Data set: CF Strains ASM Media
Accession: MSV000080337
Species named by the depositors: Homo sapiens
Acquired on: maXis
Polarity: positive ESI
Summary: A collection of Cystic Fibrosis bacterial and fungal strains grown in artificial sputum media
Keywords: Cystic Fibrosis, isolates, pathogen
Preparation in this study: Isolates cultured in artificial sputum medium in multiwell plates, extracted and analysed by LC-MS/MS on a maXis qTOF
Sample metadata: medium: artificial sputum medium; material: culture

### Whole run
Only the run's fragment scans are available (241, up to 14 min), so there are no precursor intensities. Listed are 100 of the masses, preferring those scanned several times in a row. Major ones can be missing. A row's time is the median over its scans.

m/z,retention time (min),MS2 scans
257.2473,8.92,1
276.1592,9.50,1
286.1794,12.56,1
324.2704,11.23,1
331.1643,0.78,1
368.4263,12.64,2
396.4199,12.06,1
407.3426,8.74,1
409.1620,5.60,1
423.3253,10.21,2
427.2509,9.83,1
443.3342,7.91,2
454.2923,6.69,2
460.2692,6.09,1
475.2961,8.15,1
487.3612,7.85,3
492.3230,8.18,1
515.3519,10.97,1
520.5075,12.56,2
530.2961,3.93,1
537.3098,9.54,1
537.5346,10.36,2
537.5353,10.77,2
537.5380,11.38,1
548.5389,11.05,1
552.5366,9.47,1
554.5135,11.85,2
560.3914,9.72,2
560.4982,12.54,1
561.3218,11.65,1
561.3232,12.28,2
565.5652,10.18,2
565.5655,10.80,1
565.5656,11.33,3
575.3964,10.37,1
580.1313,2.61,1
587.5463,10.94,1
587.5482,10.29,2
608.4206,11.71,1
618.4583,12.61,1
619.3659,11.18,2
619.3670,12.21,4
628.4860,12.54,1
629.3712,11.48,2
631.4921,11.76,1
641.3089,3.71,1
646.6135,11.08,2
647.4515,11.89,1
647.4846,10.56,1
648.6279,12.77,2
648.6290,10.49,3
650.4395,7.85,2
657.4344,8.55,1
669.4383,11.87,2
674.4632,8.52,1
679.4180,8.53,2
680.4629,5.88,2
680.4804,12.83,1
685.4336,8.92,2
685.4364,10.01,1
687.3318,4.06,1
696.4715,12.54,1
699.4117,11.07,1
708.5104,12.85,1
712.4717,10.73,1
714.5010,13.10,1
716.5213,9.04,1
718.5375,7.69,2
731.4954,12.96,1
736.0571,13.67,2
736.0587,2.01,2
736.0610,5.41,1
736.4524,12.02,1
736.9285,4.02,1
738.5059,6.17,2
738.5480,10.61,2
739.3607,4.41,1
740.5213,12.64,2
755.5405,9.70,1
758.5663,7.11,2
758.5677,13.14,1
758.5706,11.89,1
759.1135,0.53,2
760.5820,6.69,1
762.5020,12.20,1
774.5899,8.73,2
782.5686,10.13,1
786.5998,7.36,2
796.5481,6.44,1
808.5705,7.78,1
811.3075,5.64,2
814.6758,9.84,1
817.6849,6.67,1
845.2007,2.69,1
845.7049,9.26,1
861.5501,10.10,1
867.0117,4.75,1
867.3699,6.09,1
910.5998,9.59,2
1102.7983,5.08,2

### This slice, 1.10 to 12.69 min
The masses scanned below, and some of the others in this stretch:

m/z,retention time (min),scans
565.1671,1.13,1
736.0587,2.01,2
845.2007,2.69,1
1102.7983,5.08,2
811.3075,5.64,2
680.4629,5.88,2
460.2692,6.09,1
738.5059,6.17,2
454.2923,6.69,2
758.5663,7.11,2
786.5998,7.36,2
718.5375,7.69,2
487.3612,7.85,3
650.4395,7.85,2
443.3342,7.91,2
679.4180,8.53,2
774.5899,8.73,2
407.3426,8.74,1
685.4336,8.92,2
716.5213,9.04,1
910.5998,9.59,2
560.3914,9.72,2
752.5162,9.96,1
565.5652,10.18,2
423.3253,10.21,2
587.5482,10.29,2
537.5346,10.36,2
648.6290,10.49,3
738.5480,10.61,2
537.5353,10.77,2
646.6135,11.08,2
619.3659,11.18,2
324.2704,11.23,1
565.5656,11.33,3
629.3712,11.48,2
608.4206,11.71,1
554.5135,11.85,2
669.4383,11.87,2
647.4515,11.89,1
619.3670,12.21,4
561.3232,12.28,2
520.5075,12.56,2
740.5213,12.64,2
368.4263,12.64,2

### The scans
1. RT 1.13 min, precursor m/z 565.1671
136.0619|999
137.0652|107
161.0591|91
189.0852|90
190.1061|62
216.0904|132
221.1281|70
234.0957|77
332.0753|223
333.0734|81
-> C20H26N10O8P+; most likely C20H25N10O8P as [M+H]+. No structure assigned. Estimated probability 0.84. Likely class: Purine nucleotides.
Ranked candidates for C20H25N10O8P [M+H]+:
dApdA, Nc1ncnc2c1ncn2C1CC(O)C(COP(=O)(O)OC2CC(n3cnc4c(N)ncnc43)OC2CO)O1 (20%)
Nc1ncnc2c1ncn2C1CC(O)C(COP(=O)(O)OCC2OC(n3cnc4c(N)ncnc43)CC2O)O1 (12%)
Nc1ncnc2c1ncn2C1CC(O)C(COP(=O)(O)OC2CC(CO)OC2n2cnc3c(N)ncnc32)O1 (8%)
Cc1cn(C2CC(N=[N+]=[N-])C(COP(=O)(O)OCC3CCC(n4cnc5c(N)ncnc54)O3)O2)c(=O)[nH]c1=O (5%)
other (55%)

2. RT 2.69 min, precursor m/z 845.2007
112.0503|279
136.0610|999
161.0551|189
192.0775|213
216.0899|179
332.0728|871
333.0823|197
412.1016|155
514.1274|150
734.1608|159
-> Fragments: 161.0551 C5H9N2O4+, 112.0503 C4H6N3O+. Tentative composition C29H39N10O16P2+. Estimated probability 0.58.

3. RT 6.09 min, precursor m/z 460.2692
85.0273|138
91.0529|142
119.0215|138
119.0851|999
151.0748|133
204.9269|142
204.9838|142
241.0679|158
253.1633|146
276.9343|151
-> Fragment formulas: 253.1633 C11H25O6+, 119.0851 C9H11+. Tentative composition C26H38NO6+. Estimated probability 0.54.

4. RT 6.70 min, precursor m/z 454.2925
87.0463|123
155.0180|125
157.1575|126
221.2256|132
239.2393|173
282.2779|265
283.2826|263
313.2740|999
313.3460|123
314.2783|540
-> Fragment formulas: 313.2740 C19H37O3+, 282.2779 C18H36NO+, 221.2256 C16H29+. Tentative composition C21H45NO7P+.

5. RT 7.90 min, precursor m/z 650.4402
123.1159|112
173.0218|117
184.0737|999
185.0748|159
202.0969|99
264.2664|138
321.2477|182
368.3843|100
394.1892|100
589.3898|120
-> Peaks explained: 264.2664 C18H34N+, 184.0737 C5H15NO4P+. Tentatively the lipid PC 25:1;O (C33H64NO9P, [M+H]+). Estimated probability 0.58.

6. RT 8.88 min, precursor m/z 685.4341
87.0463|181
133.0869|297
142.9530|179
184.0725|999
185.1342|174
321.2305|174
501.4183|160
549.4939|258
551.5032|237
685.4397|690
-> No confident match or formula.

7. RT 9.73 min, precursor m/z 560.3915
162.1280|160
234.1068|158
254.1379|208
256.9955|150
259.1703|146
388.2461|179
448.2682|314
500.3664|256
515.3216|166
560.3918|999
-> C31H55NNaO6+; most likely C31H55NO6 as [M+Na]+. No structure assigned. A better scan would help confirm this. Estimated probability 0.77.

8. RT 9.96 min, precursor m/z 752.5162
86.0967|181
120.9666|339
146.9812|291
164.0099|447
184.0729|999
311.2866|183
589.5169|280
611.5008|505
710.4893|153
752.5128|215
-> Tentative composition C40H76NNaO8P+. Another ion of the same compound would help confirm this. Estimated probability 0.74.

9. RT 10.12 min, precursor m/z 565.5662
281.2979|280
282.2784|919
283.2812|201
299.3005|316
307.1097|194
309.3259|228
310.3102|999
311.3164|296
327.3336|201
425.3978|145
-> Fragments: 310.3102 C20H40NO+, 309.3259 C20H41N2+, 282.2784 C18H36NO+. Tentative composition C36H73N2O2+.

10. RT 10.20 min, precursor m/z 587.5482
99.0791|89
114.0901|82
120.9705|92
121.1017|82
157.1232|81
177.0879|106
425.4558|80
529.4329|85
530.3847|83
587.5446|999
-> Tentative composition C36H72N2NaO2+. Another ion of the same compound would help confirm this.

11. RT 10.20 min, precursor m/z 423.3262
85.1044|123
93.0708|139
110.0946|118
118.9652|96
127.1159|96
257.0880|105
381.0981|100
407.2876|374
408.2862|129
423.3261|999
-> Fragments with one fitting formula: 93.0708 C7H9+.

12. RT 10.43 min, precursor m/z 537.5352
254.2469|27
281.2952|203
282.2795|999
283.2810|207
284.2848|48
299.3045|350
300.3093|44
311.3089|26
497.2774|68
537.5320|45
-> Fragments: 299.3045 C18H39N2O+, 282.2795 C18H36NO+, 281.2952 C18H37N2+. [M+H]+ of C34H68N2O2; a weak lead is N-[2-(hexadecanoylamino)ethyl]hexadecanamide, CCCCCCCCCCCCCCCC(=O)NCCNC(=O)CCCCCCCCCCCCCCC or something close to it. Estimated probability 0.65. Likely class: Fatty Acyls.

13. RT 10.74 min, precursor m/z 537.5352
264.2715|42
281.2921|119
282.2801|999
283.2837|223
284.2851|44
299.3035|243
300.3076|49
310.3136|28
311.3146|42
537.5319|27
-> C34H69N2O2+; most likely C34H68N2O2 as [M+H]+. No structure assigned. A better scan would help confirm this. Estimated probability 0.76.
Ranked candidates for C34H68N2O2 [M+H]+:
N-[2-(hexadecanoylamino)ethyl]hexadecanamide, CCCCCCCCCCCCCCCC(=O)NCCNC(=O)CCCCCCCCCCCCCCC (27%)
2-hexyl-N-[2-(2-hexyldecanoylamino)ethyl]decanamide, CCCCCCCCC(CCCCCC)C(=O)NCCNC(=O)C(CCCCCC)CCCCCCCC (3%)
other (70%)

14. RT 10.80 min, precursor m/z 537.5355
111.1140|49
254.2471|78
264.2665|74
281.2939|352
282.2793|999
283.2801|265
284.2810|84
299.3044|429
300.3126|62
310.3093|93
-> Assigned ions: 299.3044 C18H39N2O+, 282.2793 C18H36NO+, 281.2939 C18H37N2+. [M+H]+ of C34H68N2O2; a weak lead is N-[2-(hexadecanoylamino)ethyl]hexadecanamide, CCCCCCCCCCCCCCCC(=O)NCCNC(=O)CCCCCCCCCCCCCCC or something close to it. Estimated probability 0.63. Likely class: Fatty Acyls.

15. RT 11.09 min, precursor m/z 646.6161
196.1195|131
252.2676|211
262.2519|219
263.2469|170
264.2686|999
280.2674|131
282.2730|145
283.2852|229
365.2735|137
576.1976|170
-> Peaks explained: 264.2686 C18H34N+, 262.2519 C18H32N+. Tentative composition C42H80NO3+.

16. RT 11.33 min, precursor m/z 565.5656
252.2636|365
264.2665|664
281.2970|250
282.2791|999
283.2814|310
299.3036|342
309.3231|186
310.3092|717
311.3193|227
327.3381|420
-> Assigned product ions: 310.3092 C20H40NO+, 282.2791 C18H36NO+. Tentative composition C36H73N2O2+.

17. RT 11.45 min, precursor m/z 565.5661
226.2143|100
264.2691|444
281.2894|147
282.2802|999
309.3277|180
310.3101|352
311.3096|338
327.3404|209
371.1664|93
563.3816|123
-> Fragments: 310.3101 C20H40NO+, 282.2802 C18H36NO+, 264.2691 C18H34N+. Tentative composition C36H73N2O2+. Estimated probability 0.60.
Ranked candidates for C36H72N2O2 [M+H]+:
N-[2-(hexadecanoylamino)ethyl]octadecanamide, CCCCCCCCCCCCCCCCCC(=O)NCCNC(=O)CCCCCCCCCCCCCCC (20%)
N-[4-(hexadecanoylamino)butyl]hexadecanamide, CCCCCCCCCCCCCCCC(=O)NCCCCNC(=O)CCCCCCCCCCCCCCC (6%)
17-hydrazinyl-17-propyltritriacontane-16,18-dione, CCCCCCCCCCCCCCCC(=O)C(CCC)(NN)C(=O)CCCCCCCCCCCCCCC (4%)
other (70%)

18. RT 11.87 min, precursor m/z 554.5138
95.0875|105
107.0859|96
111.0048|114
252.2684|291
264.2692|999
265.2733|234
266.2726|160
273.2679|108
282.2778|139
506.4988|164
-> Fragments: 264.2692 C18H34N+, 252.2684 C17H34N+. Probably Cer 34:1;O3, C34H67NO4, as [M+H]+. Estimated probability 0.75.

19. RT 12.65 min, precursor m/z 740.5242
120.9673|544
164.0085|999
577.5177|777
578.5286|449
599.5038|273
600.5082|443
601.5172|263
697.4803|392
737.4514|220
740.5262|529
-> Fragments: 577.5177 C37H69O4+, 120.9673 C2H2O4P+. Tentative composition C41H75NO8P+. Estimated probability 0.71.

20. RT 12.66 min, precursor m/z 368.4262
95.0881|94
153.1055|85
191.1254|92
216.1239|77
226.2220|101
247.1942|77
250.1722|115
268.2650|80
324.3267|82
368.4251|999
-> Tentative composition C25H54N+. A better scan would help confirm this.

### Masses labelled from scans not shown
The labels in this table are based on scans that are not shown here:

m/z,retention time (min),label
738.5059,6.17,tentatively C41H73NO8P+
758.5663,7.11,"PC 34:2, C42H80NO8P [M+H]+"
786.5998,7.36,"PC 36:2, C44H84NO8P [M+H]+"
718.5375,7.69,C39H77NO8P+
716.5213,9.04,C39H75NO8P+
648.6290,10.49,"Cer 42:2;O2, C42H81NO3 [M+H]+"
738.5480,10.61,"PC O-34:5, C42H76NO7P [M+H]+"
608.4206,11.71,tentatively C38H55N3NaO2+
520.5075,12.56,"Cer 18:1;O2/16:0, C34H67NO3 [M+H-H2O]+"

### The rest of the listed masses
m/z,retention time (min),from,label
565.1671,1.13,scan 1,probably C20H25N10O8P [M+H]+
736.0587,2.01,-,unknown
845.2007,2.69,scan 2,tentatively C29H39N10O16P2+
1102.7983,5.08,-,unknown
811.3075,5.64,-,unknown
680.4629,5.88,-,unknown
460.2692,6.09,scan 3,tentatively C26H38NO6+
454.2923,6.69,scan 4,tentatively C21H45NO7P+
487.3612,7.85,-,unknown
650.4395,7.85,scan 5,"tentatively PC 25:1;O, C33H64NO9P [M+H]+"
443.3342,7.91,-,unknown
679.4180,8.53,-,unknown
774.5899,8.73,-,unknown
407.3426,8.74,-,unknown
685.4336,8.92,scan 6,unknown
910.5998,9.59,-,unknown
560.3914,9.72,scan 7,probably C31H55NO6 [M+Na]+
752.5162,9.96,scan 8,tentatively C40H76NNaO8P+
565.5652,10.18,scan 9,tentatively C36H73N2O2+
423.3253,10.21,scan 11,unknown
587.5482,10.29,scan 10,tentatively C36H72N2NaO2+
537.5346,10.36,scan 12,"tentatively N-[2-(hexadecanoylamino)ethyl]hexadecanamide or an isomer, C34H68N2O2 [M+H]+, usually a lab contaminant"
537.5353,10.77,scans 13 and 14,"tentatively N-[2-(hexadecanoylamino)ethyl]hexadecanamide or an isomer, C34H68N2O2 [M+H]+, usually a lab contaminant"
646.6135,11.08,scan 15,tentatively C42H80NO3+
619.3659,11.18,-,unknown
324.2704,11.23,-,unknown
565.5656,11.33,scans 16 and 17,tentatively C36H73N2O2+
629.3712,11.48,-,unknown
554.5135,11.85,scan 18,"likely Cer 34:1;O3, C34H67NO4 [M+H]+"
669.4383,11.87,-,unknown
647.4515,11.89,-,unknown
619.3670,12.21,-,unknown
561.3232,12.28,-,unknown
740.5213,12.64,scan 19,tentatively C41H75NO8P+
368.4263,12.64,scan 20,tentatively C25H54N+